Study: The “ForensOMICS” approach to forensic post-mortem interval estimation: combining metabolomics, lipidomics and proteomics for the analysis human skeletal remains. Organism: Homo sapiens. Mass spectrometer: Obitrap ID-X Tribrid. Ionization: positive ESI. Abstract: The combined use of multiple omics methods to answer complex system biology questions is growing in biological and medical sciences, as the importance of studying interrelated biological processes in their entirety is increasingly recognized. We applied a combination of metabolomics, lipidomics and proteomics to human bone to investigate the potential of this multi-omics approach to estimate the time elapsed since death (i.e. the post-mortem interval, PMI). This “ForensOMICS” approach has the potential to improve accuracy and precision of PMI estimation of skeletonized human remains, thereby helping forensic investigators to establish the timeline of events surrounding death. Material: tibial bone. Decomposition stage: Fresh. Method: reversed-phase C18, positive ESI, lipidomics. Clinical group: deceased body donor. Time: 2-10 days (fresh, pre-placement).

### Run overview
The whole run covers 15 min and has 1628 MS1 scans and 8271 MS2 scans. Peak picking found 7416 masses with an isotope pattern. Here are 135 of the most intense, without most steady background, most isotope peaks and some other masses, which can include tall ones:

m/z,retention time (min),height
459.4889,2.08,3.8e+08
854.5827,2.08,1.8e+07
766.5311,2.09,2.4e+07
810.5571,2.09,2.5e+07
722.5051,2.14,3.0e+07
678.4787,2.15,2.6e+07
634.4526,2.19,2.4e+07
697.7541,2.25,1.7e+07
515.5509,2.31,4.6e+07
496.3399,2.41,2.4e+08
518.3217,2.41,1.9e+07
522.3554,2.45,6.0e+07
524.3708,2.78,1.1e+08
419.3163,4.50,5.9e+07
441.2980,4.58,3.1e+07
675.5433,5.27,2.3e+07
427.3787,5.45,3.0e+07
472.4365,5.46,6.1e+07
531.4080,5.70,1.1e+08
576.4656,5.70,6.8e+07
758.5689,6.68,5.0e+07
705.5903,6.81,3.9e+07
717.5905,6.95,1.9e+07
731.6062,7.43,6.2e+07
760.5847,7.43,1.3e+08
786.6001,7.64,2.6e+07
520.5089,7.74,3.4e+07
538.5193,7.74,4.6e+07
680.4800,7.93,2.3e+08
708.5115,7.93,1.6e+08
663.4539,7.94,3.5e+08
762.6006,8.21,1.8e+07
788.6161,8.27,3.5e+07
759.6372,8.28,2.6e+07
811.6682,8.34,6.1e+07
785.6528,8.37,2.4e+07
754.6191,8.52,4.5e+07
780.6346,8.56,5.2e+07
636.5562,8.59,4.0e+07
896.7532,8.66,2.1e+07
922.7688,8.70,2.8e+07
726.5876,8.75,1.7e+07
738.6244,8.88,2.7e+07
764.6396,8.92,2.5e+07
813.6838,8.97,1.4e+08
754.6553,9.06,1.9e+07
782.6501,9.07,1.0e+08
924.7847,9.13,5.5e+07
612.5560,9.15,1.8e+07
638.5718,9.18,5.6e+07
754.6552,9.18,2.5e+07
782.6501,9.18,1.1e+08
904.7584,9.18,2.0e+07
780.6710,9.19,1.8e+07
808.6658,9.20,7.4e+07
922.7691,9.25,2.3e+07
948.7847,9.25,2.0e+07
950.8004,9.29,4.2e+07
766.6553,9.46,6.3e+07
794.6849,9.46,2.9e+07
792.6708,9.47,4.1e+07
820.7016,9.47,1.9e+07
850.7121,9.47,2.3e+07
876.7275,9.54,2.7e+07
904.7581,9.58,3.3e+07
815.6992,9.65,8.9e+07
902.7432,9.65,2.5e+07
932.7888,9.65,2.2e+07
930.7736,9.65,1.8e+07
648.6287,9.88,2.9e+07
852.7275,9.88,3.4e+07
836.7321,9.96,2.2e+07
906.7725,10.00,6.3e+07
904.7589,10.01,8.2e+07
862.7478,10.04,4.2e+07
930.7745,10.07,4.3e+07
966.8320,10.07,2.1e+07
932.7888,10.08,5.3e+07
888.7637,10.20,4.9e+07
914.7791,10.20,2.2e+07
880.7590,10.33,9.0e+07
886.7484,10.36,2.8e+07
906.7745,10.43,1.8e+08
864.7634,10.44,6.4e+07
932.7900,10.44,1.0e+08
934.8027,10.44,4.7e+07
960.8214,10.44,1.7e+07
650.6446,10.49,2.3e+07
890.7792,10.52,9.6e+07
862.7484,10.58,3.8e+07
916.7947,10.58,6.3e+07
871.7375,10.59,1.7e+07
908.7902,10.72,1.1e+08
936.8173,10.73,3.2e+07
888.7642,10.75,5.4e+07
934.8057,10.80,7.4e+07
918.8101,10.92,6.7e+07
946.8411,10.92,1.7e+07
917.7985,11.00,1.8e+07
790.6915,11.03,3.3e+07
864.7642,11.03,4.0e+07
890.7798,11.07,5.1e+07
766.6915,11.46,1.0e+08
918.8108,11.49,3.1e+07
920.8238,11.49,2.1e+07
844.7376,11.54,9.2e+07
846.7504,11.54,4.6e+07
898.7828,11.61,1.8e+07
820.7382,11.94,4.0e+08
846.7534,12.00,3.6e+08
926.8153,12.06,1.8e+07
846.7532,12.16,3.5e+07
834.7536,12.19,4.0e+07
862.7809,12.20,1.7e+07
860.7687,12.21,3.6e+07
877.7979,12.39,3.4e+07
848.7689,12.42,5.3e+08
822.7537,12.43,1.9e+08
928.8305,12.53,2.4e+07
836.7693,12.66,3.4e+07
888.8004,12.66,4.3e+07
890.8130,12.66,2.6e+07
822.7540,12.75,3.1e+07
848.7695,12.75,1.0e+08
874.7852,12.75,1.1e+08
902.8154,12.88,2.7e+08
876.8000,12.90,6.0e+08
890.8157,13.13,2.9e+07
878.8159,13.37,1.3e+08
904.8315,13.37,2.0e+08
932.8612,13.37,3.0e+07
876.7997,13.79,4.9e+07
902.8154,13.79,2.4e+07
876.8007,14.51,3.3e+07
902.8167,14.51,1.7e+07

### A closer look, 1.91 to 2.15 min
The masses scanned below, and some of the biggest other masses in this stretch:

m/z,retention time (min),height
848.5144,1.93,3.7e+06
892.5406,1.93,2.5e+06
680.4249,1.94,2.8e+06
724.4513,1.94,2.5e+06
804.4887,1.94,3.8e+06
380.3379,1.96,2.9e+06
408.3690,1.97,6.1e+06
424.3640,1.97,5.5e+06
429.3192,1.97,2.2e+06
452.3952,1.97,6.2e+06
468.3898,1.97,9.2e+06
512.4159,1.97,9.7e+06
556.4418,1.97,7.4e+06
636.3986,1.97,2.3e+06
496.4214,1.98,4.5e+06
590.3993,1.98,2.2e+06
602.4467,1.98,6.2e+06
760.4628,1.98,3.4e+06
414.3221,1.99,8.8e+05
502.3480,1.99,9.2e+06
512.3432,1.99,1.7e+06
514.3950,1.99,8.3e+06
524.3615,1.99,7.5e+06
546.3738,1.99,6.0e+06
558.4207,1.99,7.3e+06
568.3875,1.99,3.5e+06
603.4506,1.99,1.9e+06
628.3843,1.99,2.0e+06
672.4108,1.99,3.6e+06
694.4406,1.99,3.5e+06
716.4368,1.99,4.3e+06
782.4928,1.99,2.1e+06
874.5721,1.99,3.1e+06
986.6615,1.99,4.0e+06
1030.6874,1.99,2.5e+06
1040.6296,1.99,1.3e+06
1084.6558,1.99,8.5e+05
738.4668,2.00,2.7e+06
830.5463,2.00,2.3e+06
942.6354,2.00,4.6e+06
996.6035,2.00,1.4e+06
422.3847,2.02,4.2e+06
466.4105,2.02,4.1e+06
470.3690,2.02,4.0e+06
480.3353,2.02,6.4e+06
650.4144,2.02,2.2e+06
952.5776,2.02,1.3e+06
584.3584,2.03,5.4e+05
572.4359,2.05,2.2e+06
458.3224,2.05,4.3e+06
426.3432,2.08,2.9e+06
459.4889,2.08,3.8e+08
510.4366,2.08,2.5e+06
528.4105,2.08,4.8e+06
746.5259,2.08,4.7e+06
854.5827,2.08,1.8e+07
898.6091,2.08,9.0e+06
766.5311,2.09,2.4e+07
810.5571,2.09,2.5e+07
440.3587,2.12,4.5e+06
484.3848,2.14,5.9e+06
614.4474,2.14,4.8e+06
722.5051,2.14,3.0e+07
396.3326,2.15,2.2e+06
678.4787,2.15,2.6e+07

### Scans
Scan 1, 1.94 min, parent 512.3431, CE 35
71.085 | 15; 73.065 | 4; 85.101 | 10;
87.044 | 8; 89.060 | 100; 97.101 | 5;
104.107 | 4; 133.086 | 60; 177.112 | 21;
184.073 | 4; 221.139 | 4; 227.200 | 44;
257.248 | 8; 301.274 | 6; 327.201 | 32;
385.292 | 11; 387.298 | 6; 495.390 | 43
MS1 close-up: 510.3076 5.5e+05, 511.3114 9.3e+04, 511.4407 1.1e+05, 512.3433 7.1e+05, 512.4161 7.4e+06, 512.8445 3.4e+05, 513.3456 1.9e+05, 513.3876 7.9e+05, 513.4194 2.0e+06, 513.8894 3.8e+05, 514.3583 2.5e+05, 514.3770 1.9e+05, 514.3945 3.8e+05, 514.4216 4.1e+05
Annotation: Best ion formula, uncertain: C24H50NO10+. The spectrum may be mixed.
Peaks: 327.201 C14H31O8+ (C10H19NO2 lost); 301.274 C18H37O3+; 257.248 C16H33O2+; 227.200 C14H27O2+; 97.101 C7H13+; 89.060 C4H9O2+; 87.044 C4H7O2+; 85.101 C6H13+; 71.085 C5H11+

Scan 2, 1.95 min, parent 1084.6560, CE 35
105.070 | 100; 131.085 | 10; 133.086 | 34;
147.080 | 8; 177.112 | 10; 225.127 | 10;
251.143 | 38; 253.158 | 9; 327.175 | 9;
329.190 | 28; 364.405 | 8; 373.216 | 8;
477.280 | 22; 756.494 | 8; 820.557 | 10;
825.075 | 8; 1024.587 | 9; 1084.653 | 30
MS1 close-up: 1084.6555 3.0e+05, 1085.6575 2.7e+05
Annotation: Fragments with one fitting formula: 131.085 C10H11+, 105.070 C8H9+.

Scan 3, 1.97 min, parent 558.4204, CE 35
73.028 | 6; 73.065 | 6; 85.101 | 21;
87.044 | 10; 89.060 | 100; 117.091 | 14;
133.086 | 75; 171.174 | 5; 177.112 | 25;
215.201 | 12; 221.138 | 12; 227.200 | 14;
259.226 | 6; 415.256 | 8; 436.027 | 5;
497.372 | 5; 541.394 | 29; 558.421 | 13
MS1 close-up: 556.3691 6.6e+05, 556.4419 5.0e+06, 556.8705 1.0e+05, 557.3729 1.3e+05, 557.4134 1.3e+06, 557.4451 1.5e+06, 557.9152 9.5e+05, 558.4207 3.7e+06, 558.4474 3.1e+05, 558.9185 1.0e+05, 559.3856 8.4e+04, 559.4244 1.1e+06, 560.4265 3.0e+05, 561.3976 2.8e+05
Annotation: [M+NH4]+ of C27H56O10; best candidate, uncertain: CCCCCCCCCOCCOCCOCCOCCOCCOCCOCCOCCOCCO.
Possible structures for C27H56O10 [M+NH4]+ (probability): CCCCCCCCCOCCOCCOCCOCCOCCOCCOCCOCCOCCO, p=51%; other, p=49%
Peaks: 558.421 precursor; 541.394 C27H57O10+ (NH3 lost); 259.226 C15H31O3+; 227.200 C14H27O2+; 221.138 C10H21O5+; 215.201 C13H27O2+; 171.174 C11H23O+; 117.091 C6H13O2+; 89.060 C4H9O2+; 87.044 C4H7O2+; 85.101 C6H13+; 73.065 C4H9O+; 73.028 C3H5O2+

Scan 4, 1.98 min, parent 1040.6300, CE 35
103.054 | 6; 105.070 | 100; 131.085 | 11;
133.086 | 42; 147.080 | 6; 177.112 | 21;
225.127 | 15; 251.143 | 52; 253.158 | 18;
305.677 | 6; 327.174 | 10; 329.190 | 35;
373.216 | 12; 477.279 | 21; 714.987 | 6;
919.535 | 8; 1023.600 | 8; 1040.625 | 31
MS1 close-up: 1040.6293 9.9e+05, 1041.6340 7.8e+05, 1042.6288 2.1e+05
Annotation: Fragments with one fitting formula: 131.085 C10H11+, 105.070 C8H9+, 103.054 C8H7+.

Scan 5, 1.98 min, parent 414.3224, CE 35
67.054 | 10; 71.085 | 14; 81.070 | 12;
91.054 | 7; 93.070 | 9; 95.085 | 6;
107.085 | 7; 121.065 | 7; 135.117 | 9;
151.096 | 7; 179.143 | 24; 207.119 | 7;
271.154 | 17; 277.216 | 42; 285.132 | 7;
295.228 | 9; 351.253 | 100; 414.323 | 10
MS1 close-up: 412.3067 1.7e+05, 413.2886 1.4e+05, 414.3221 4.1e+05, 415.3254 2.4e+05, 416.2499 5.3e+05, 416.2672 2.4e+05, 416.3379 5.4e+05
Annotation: Fragments with one fitting formula: 151.096 C6H15O4+, 135.117 C10H15+, 121.065 C8H9O+, 107.085 C8H11+, 95.085 C7H11+, 93.070 C7H9+, 91.054 C7H7+, 81.070 C6H9+, 71.085 C5H11+, 67.054 C5H7+.

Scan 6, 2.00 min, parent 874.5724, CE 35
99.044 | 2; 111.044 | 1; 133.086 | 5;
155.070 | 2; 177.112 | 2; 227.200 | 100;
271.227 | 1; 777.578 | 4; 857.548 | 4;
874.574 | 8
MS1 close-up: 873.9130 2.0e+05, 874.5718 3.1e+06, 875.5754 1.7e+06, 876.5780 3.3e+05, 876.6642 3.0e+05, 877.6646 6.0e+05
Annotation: Best ion formula, uncertain: C42H84NO17+.
Peaks: 874.574 precursor; 857.548 C42H81O17+ (NH3 lost); 227.200 C14H27O2+

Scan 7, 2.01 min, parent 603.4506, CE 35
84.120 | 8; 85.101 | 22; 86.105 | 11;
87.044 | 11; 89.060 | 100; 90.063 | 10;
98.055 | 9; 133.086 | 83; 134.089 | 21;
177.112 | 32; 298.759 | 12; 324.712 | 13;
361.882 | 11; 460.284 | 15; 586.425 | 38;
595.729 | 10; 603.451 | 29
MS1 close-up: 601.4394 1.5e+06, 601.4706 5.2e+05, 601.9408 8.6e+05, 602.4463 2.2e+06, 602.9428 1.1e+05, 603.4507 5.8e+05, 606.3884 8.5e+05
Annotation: C29H64NO11+; most likely C29H60O11 as [M+NH4]+. No structure assigned. The selected precursor is its M+1 isotope peak.

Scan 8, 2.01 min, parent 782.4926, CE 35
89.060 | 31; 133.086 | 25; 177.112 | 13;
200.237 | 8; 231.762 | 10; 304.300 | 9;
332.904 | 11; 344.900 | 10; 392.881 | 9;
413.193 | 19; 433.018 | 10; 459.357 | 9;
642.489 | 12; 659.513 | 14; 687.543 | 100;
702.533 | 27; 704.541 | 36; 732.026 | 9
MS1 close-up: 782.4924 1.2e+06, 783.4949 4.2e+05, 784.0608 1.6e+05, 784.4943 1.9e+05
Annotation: Losses from the precursor: SO3 to 702.533. Fragments with one fitting formula: 89.060 C4H9O2+. Possible markers: 89.060 (polyethylene glycol unit).

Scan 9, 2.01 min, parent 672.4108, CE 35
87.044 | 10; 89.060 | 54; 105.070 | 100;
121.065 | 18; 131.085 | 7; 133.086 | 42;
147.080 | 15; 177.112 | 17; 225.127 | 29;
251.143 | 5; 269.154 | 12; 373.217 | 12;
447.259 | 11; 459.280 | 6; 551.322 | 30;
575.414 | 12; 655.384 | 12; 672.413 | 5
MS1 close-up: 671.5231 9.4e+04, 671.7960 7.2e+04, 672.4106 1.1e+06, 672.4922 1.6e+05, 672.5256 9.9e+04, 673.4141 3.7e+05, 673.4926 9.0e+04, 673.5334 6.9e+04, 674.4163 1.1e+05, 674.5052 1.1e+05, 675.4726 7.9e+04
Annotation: Best ion formula, uncertain: C38H58NO9+. This scan alone may not settle the call.
Possible structures for C38H54O9 [M+NH4]+ (probability): CC(OCCOCCOCCOCCOCCOCCOCCOCCOc1ccc(C(C)c2ccccc2)cc1)c1ccccc1 (in silico), p=10%; other, p=90%
Peaks: 672.413 precursor; 655.384 C38H55O9+ (NH3 lost); 551.322 C30H47O9+ (C8H11N lost); 447.259 C22H39O9+; 269.154 C18H21O2+; 251.143 C18H19O+; 225.127 C16H17O+; 147.080 C10H11O+; 131.085 C10H11+; 121.065 C8H9O+; 105.070 C8H9+; 87.044 C4H7O2+

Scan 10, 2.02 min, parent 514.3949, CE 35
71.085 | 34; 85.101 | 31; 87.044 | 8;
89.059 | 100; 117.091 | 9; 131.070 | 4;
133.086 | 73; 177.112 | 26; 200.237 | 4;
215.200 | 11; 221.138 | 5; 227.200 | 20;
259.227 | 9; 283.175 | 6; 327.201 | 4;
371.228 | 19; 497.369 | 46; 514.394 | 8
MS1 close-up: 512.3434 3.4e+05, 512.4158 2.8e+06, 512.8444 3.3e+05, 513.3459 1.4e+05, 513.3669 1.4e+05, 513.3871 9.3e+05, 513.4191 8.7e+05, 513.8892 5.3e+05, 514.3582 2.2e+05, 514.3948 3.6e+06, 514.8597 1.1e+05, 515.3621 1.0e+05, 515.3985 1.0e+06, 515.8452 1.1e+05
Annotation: [M+NH4]+ of C25H52O9; best candidate, uncertain: CCCCCCCCCOCCOCCOCCOCCOCCOCCOCCOCCO.
Possible structures for C25H52O9 [M+NH4]+ (probability): CCCCCCCCCOCCOCCOCCOCCOCCOCCOCCOCCO, p=51%; other, p=49%
Peaks: 514.394 precursor; 497.369 C25H53O9+ (NH3 lost); 371.228 C16H35O9+ (C9H21N lost); 283.175 C12H27O7+; 259.227 C15H31O3+; 227.200 C14H27O2+; 221.138 C10H21O5+; 215.200 C13H27O2+; 200.237 C13H30N+; 117.091 C6H13O2+; 89.059 C4H9O2+; 87.044 C4H7O2+; 85.101 C6H13+; 71.085 C5H11+

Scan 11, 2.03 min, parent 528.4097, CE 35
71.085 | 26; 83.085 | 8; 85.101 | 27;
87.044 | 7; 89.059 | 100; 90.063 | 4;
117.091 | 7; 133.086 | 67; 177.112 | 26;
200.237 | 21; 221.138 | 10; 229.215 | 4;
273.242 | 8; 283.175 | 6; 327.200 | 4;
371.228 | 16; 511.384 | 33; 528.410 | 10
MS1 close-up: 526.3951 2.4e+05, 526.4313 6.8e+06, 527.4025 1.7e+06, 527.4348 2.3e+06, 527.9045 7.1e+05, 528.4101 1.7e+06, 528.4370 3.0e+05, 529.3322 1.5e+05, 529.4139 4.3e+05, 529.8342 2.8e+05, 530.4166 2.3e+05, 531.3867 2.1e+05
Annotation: Composition C26H58NO9+; not identified further.
Peaks: 528.410 precursor; 511.384 C26H55O9+ (NH3 lost); 371.228 C16H35O9+ (C10H23N lost); 327.200 C14H31O8+; 283.175 C12H27O7+; 273.242 C16H33O3+; 229.215 C14H29O2+; 221.138 C10H21O5+; 200.237 C13H30N+; 117.091 C6H13O2+; 89.059 C4H9O2+; 87.044 C4H7O2+; 85.101 C6H13+; 83.085 C6H11+; 71.085 C5H11+

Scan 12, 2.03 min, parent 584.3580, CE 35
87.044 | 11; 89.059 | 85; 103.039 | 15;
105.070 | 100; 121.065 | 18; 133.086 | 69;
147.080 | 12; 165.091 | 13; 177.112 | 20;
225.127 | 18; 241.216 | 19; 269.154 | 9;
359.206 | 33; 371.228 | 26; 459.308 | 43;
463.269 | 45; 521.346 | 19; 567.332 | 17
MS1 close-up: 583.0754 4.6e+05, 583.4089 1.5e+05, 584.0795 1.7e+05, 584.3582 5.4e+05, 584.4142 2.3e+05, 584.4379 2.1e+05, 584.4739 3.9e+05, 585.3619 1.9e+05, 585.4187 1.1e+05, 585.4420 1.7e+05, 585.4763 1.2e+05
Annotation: Fragments with one fitting formula: 121.065 C8H9O+, 105.070 C8H9+, 103.039 C4H7O3+, 89.059 C4H9O2+, 87.044 C4H7O2+. Possible markers: 89.059 (polyethylene glycol unit). The spectrum may be mixed.

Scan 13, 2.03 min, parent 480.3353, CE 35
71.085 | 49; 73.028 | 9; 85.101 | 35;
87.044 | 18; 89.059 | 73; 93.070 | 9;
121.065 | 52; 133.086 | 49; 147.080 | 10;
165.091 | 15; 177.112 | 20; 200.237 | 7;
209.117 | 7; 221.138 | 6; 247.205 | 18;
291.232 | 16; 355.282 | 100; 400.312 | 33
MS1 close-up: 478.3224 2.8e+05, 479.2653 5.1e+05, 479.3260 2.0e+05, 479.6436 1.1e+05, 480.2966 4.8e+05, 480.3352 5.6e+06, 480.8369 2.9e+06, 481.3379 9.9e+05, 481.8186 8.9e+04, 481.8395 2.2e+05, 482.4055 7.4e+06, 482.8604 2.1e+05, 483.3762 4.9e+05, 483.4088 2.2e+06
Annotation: Reads as multiply charged ion. This ion alone may not settle the call.

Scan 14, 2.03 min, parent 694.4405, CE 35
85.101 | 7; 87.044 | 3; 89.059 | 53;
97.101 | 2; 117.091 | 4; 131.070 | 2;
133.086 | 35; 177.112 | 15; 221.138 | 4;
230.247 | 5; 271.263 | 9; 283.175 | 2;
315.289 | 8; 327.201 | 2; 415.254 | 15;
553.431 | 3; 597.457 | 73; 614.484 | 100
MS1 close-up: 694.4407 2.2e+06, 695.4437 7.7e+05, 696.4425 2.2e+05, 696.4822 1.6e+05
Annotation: C31H68NO13S+; most likely C31H64O13S as [M+NH4]+. No structure assigned.
Possible structures for C31H64O13S [M+NH4]+ (probability): CCCCCCCCCCCCCOCCOCCOCCOCCOCCOCCOCCOCCOCCOS(=O)(=O)O, p=35%; other, p=65%
Peaks: 597.457 C31H65O10+ (H3NO3S lost); 415.254 C18H39O10+; 315.289 C19H39O3+; 271.263 C17H35O2+; 230.247 C14H32NO+; 221.138 C10H21O5+; 117.091 C6H13O2+; 89.059 C4H9O2+; 85.101 C6H13+

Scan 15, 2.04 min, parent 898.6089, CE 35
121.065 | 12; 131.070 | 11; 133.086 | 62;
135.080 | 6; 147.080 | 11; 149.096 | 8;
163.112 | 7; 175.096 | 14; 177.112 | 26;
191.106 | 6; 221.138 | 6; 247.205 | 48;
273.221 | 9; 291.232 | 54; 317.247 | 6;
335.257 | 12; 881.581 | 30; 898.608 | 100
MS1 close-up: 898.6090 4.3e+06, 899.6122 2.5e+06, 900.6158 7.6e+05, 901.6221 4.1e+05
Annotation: Tentatively CCCCCCCCCc1ccc(OCCOCCOCCOCCOCCOCCOCCOCCOCCOCCOCCOCCOCCOCCOCCO)cc1 or a related isomer (C45H84O16, [M+NH4]+).
Possible structures for C45H84O16 [M+NH4]+ (probability): CCCCCCCCCc1ccc(OCCOCCOCCOCCOCCOCCOCCOCCOCCOCCOCCOCCOCCOCCOCCO)cc1, p=25%; CCCCCC(C)(CC)c1ccc(OCCOCCOCCOCCOCCOCCOCCOCCOCCOCCOCCOCCOCCOCCOCCO)cc1, p=4%; other, p=71%
Peaks: 898.608 precursor; 881.581 C45H85O16+ (NH3 lost); 335.257 C21H35O3+; 317.247 C21H33O2+; 291.232 C19H31O2+; 273.221 C19H29O+; 247.205 C17H27O+; 221.138 C10H21O5+; 191.106 C12H15O2+; 175.096 C8H15O4+; 163.112 C11H15O+; 149.096 C10H13O+; 147.080 C10H11O+; 135.080 C9H11O+; 131.070 C6H11O3+; 121.065 C8H9O+

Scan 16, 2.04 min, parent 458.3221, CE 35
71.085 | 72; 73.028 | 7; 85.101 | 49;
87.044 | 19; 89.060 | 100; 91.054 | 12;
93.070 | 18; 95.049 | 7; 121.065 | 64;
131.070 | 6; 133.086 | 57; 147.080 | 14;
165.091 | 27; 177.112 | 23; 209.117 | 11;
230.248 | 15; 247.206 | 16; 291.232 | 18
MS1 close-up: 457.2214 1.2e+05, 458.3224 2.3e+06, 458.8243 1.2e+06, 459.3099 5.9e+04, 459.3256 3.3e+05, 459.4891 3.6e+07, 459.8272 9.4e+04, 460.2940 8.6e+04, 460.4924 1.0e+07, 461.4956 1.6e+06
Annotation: Reads as multiply charged ion. This ion alone may not settle the call.

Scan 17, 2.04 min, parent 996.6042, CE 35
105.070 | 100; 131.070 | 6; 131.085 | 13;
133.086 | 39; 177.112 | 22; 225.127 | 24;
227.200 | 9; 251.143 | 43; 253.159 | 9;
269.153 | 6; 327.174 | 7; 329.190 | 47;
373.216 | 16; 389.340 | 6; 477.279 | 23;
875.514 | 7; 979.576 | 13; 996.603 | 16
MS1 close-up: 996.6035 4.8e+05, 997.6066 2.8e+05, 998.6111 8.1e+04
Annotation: Losses from the precursor: NH3 to 979.576. Fragments with one fitting formula: 131.085 C10H11+, 131.070 C6H11O3+, 105.070 C8H9+.

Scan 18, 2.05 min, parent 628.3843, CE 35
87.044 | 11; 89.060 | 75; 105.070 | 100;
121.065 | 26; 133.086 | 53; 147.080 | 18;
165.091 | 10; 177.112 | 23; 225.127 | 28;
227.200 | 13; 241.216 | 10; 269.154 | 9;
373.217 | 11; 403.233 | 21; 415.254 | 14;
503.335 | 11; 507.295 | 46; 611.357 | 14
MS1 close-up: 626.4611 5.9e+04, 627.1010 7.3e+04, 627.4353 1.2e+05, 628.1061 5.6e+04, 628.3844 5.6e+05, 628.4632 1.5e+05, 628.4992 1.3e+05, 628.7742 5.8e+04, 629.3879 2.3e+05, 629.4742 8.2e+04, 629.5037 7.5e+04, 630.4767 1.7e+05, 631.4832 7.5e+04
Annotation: Best ion formula, uncertain: C36H54NO8+.
Peaks: 611.357 C36H51O8+ (NH3 lost); 507.295 C28H43O8+ (C8H11N lost); 503.335 C30H47O6+ (C6H7NO2 lost); 403.233 C20H35O8+; 269.154 C18H21O2+; 241.216 C15H29O2+; 227.200 C14H27O2+; 225.127 C16H17O+; 165.091 C10H13O2+; 147.080 C10H11O+; 121.065 C8H9O+; 105.070 C8H9+; 87.044 C4H7O2+

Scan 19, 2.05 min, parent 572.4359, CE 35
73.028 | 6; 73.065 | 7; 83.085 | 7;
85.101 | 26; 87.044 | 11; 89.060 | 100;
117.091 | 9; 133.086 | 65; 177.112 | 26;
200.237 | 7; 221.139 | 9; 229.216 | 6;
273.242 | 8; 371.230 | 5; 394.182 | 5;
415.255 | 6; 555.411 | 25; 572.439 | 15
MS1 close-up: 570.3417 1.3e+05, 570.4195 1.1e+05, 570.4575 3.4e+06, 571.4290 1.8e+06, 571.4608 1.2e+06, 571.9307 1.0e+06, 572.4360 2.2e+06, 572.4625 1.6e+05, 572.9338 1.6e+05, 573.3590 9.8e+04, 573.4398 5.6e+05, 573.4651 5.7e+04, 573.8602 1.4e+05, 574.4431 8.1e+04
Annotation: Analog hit: Polidocanol | CCCCCCCCCCCCOCCOCCOCCOCCOCCOCCOCCOCCOCCO | [M+NH4]+ | delta -28.0313 | -C2H4. Ion C28H62NO10+, neutral C28H58O10. Treat the relationship as a lead only.
Peaks: 572.439 precursor; 555.411 C28H59O10+ (NH3 lost); 415.255 C18H39O10+ (C10H23N lost); 273.242 C16H33O3+; 229.216 C14H29O2+; 221.139 C10H21O5+; 117.091 C6H13O2+; 89.060 C4H9O2+; 87.044 C4H7O2+; 85.101 C6H13+; 83.085 C6H11+; 73.065 C4H9O+

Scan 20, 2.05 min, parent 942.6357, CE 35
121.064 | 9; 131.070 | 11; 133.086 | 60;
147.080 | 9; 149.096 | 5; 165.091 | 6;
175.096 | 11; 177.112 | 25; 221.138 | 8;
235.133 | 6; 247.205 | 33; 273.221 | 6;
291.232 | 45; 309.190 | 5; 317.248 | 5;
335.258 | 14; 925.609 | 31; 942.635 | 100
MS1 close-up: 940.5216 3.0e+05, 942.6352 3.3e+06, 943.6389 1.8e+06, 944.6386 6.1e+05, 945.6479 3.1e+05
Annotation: Tentatively CCCCCCCCCc1ccc(OCCOCCOCCOCCOCCOCCOCCOCCOCCOCCOCCOCCOCCOCCOCCOCCO)cc1 or a related isomer (C47H88O17, [M+NH4]+).
Possible structures for C47H88O17 [M+NH4]+ (probability): CCCCCCCCCc1ccc(OCCOCCOCCOCCOCCOCCOCCOCCOCCOCCOCCOCCOCCOCCOCCOCCO)cc1, p=19%; CCCCCC(C)(CC)c1ccc(OCCOCCOCCOCCOCCOCCOCCOCCOCCOCCOCCOCCOCCOCCOCCOCCO)cc1, p=5%; CCCCCCC(C)(C)c1ccc(OCCOCCOCCOCCOCCOCCOCCOCCOCCOCCOCCOCCOCCOCCOCCOCCO)cc1, p=4%; CCCC(C)(CC(C)C)c1ccc(OCCOCCOCCOCCOCCOCCOCCOCCOCCOCCOCCOCCOCCOCCOCCOCCO)cc1, p=3%; other, p=69%
Peaks: 942.635 precursor; 925.609 C47H89O17+ (NH3 lost); 335.258 C21H35O3+; 317.248 C21H33O2+; 309.190 C14H29O7+; 291.232 C19H31O2+; 273.221 C19H29O+; 247.205 C17H27O+; 235.133 C14H19O3+; 221.138 C10H21O5+; 175.096 C8H15O4+; 165.091 C10H13O2+; 149.096 C10H13O+; 147.080 C10H11O+; 131.070 C6H11O3+; 121.064 C8H9O+

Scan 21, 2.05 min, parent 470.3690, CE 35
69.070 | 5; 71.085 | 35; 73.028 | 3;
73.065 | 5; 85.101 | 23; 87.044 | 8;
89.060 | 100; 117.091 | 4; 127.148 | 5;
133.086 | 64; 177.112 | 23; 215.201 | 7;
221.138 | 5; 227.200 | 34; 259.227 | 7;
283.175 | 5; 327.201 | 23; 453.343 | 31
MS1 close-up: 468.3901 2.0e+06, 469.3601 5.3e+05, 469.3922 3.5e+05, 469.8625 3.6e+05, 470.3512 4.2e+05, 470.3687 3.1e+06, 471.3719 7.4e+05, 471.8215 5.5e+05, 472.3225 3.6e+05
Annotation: [M+NH4]+ of C23H48O8; best candidate, uncertain: CCCCCCCCCOCCOCCOCCOCCOCCOCCOCCO.
Possible structures for C23H48O8 [M+NH4]+ (probability): CCCCCCCCCOCCOCCOCCOCCOCCOCCOCCO, p=60%; other, p=40%
Peaks: 453.343 C23H49O8+ (NH3 lost); 327.201 C14H31O8+ (C9H21N lost); 283.175 C12H27O7+ (C11H25NO lost); 227.200 C14H27O2+; 221.138 C10H21O5+; 215.201 C13H27O2+; 127.148 C9H19+; 89.060 C4H9O2+; 87.044 C4H7O2+; 85.101 C6H13+; 73.065 C4H9O+; 71.085 C5H11+; 69.070 C5H9+

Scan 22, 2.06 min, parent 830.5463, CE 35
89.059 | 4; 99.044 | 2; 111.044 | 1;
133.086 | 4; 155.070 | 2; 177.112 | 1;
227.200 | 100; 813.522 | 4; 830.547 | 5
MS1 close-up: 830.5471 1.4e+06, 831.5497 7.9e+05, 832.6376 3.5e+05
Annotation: Best ion formula, uncertain: C40H80NO16+.
Peaks: 830.547 precursor; 227.200 C14H27O2+

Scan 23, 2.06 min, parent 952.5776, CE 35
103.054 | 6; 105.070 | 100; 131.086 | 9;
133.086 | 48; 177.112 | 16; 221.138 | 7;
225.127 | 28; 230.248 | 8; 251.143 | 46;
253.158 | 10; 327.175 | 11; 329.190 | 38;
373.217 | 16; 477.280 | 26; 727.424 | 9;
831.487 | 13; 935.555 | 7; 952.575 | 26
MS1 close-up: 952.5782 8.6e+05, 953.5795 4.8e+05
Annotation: Fragments with one fitting formula: 131.086 C10H11+, 105.070 C8H9+, 103.054 C8H7+.

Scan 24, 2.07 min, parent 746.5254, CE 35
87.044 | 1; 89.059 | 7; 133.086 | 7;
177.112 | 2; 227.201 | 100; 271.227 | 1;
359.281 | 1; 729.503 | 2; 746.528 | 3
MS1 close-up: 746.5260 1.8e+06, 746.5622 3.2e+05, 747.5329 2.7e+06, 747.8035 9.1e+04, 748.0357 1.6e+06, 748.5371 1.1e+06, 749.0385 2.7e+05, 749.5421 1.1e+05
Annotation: Fragments with one fitting formula: 89.059 C4H9O2+.

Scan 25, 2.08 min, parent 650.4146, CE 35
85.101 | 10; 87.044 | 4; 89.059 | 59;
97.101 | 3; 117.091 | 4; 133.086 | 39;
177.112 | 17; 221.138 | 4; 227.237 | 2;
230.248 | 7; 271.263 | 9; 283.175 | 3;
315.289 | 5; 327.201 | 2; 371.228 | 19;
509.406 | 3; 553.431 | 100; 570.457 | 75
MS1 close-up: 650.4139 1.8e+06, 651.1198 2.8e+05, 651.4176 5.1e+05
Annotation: Tentatively CCCCCCCCCCCCCOCCOCCOCCOCCOCCOCCOCCOCCOS(=O)(=O)O or a related isomer (C29H60O12S, [M+NH4]+).
Possible structures for C29H60O12S [M+NH4]+ (probability): CCCCCCCCCCCCCOCCOCCOCCOCCOCCOCCOCCOCCOS(=O)(=O)O, p=40%; other, p=60%
Peaks: 553.431 C29H61O9+ (H3NO3S lost); 371.228 C16H35O9+; 315.289 C19H39O3+; 271.263 C17H35O2+; 230.248 C14H32NO+; 117.091 C6H13O2+; 89.059 C4H9O2+; 87.044 C4H7O2+; 85.101 C6H13+

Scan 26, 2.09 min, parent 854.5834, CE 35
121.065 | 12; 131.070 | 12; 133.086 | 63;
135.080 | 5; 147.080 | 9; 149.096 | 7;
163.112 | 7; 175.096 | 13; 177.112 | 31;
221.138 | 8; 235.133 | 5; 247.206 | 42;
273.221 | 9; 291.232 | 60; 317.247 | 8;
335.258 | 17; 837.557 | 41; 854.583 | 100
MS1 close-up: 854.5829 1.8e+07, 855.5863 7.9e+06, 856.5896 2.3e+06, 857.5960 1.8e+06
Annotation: Tentatively CCCCCCCCCc1ccc(OCCOCCOCCOCCOCCOCCOCCOCCOCCOCCOCCOCCOCCOCCO)cc1 or a related isomer (C43H80O15, [M+NH4]+).
Possible structures for C43H80O15 [M+NH4]+ (probability): CCCCCCCCCc1ccc(OCCOCCOCCOCCOCCOCCOCCOCCOCCOCCOCCOCCOCCOCCO)cc1, p=23%; CCC(C)CCC(CC)c1ccc(OCCOCCOCCOCCOCCOCCOCCOCCOCCOCCOCCOCCOCCOCCO)cc1, p=4%; CCCCCCC(C)(C)c1ccc(OCCOCCOCCOCCOCCOCCOCCOCCOCCOCCOCCOCCOCCOCCO)cc1, p=3%; other, p=70%
Peaks: 854.583 precursor; 837.557 C43H81O15+ (NH3 lost); 335.258 C21H35O3+; 317.247 C21H33O2+; 291.232 C19H31O2+; 273.221 C19H29O+; 247.206 C17H27O+; 235.133 C14H19O3+; 221.138 C10H21O5+; 175.096 C8H15O4+; 163.112 C11H15O+; 149.096 C10H13O+; 147.080 C10H11O+; 135.080 C9H11O+; 131.070 C6H11O3+; 121.065 C8H9O+

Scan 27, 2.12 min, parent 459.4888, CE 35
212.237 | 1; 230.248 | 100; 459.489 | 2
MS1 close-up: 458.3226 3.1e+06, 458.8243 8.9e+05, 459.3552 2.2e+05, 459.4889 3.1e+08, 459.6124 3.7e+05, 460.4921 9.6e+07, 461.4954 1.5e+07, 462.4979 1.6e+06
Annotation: Best ion formula, uncertain: C28H63N2O2+.
Peaks: 459.489 precursor; 230.248 C14H32NO+

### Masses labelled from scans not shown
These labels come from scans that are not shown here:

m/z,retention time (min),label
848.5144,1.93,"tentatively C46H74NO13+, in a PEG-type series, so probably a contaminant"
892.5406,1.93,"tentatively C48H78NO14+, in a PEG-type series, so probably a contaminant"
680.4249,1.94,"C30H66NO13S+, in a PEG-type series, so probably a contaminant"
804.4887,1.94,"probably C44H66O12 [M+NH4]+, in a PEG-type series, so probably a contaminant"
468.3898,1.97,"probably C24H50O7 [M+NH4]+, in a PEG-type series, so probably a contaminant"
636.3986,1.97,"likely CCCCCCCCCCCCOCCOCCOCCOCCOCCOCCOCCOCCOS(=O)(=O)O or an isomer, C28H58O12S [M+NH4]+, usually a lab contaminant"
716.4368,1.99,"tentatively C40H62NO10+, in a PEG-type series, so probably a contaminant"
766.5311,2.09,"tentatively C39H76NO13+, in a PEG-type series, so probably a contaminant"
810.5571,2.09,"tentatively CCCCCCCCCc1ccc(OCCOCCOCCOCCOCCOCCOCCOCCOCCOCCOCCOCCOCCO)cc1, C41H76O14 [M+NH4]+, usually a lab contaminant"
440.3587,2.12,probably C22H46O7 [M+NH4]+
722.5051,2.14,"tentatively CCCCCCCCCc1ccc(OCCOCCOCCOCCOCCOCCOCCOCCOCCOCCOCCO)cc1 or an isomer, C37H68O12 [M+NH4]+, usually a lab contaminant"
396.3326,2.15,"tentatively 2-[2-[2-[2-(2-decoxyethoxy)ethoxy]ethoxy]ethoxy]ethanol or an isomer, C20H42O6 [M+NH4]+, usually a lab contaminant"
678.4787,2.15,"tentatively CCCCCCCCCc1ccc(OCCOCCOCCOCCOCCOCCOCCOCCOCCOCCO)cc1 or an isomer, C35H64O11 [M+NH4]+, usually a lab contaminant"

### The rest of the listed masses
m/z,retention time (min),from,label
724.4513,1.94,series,"likely an ethoxylated polymer, one of a series with steps of C2H4O"
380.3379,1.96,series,"likely an ethoxylated polymer, one of a series with steps of C2H4O"
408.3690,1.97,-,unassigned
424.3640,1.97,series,"likely an ethoxylated polymer, one of a series with steps of C2H4O"
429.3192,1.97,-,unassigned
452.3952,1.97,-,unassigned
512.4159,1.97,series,"likely an ethoxylated polymer, one of a series with steps of C2H4O"
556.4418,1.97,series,"likely an ethoxylated polymer, one of a series with steps of C2H4O"
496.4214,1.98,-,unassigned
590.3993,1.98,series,"likely an ethoxylated polymer, one of a series with steps of C2H4O"
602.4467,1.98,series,"likely an ethoxylated polymer, one of a series with steps of C2H4O"
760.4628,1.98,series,"likely an ethoxylated polymer, one of a series with steps of C2H4O"
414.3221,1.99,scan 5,unassigned
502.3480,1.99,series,"likely an ethoxylated polymer, one of a series with steps of C2H4O"
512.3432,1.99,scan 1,tentatively C24H50NO10+ (the spectrum may be mixed)
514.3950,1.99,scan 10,"tentatively CCCCCCCCCOCCOCCOCCOCCOCCOCCOCCOCCO, C25H52O9 [M+NH4]+, usually a lab contaminant"
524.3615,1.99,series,"likely an ethoxylated polymer, one of a series with steps of C2H4O"
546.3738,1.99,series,"likely an ethoxylated polymer, one of a series with steps of C2H4O"
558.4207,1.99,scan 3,"tentatively CCCCCCCCCOCCOCCOCCOCCOCCOCCOCCOCCOCCO, C27H56O10 [M+NH4]+, usually a lab contaminant"
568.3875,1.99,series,"likely an ethoxylated polymer, one of a series with steps of C2H4O"
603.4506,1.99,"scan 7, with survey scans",probably an isotope peak of 602.4467
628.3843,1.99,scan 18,"tentatively C36H54NO8+, in a PEG-type series, so probably a contaminant"
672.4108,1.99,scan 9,"tentatively C38H58NO9+, in a PEG-type series, so probably a contaminant"
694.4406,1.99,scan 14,"probably C31H64O13S [M+NH4]+, in a PEG-type series, so probably a contaminant"
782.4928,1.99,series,"likely an ethoxylated polymer, one of a series with steps of C2H4O"
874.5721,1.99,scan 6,"tentatively C42H84NO17+, in a PEG-type series, so probably a contaminant"
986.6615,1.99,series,"likely an ethoxylated polymer, one of a series with steps of C2H4O"
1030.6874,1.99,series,"likely an ethoxylated polymer, one of a series with steps of C2H4O"
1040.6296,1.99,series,"likely an ethoxylated polymer, one of a series with steps of C2H4O"
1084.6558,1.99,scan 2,unassigned
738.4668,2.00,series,"likely an ethoxylated polymer, one of a series with steps of C2H4O"
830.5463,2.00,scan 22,"tentatively C40H80NO16+, in a PEG-type series, so probably a contaminant"
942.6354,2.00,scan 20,"tentatively CCCCCCCCCc1ccc(OCCOCCOCCOCCOCCOCCOCCOCCOCCOCCOCCOCCOCCOCCOCCOCCO)cc1 or an isomer, C47H88O17 [M+NH4]+, usually a lab contaminant"
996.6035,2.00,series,"likely an ethoxylated polymer, one of a series with steps of C2H4O"
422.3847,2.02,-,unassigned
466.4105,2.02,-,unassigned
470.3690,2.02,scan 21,"tentatively CCCCCCCCCOCCOCCOCCOCCOCCOCCOCCO, C23H48O8 [M+NH4]+, usually a lab contaminant"
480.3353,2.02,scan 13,"probably a multiply charged ion, in a PEG-type series, so probably a contaminant"
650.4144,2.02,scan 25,"tentatively CCCCCCCCCCCCCOCCOCCOCCOCCOCCOCCOCCOCCOS(=O)(=O)O or an isomer, C29H60O12S [M+NH4]+, usually a lab contaminant"
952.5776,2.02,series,"likely an ethoxylated polymer, one of a series with steps of C2H4O"
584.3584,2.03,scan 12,unassigned
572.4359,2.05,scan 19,probably C28H58O10 [M+NH4]+
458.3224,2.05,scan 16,"probably a multiply charged ion, in a PEG-type series, so probably a contaminant"
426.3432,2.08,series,"likely an ethoxylated polymer, one of a series with steps of C2H4O"
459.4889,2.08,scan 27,tentatively C28H63N2O2+
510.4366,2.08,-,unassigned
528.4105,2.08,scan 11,C26H58NO9+
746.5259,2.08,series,"likely an ethoxylated polymer, one of a series with steps of C2H4O"
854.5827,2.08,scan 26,"tentatively CCCCCCCCCc1ccc(OCCOCCOCCOCCOCCOCCOCCOCCOCCOCCOCCOCCOCCOCCO)cc1 or an isomer, C43H80O15 [M+NH4]+, usually a lab contaminant"
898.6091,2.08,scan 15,"tentatively CCCCCCCCCc1ccc(OCCOCCOCCOCCOCCOCCOCCOCCOCCOCCOCCOCCOCCOCCOCCO)cc1 or an isomer, C45H84O16 [M+NH4]+, usually a lab contaminant"
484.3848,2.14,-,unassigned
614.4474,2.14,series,"likely an ethoxylated polymer, one of a series with steps of C2H4O"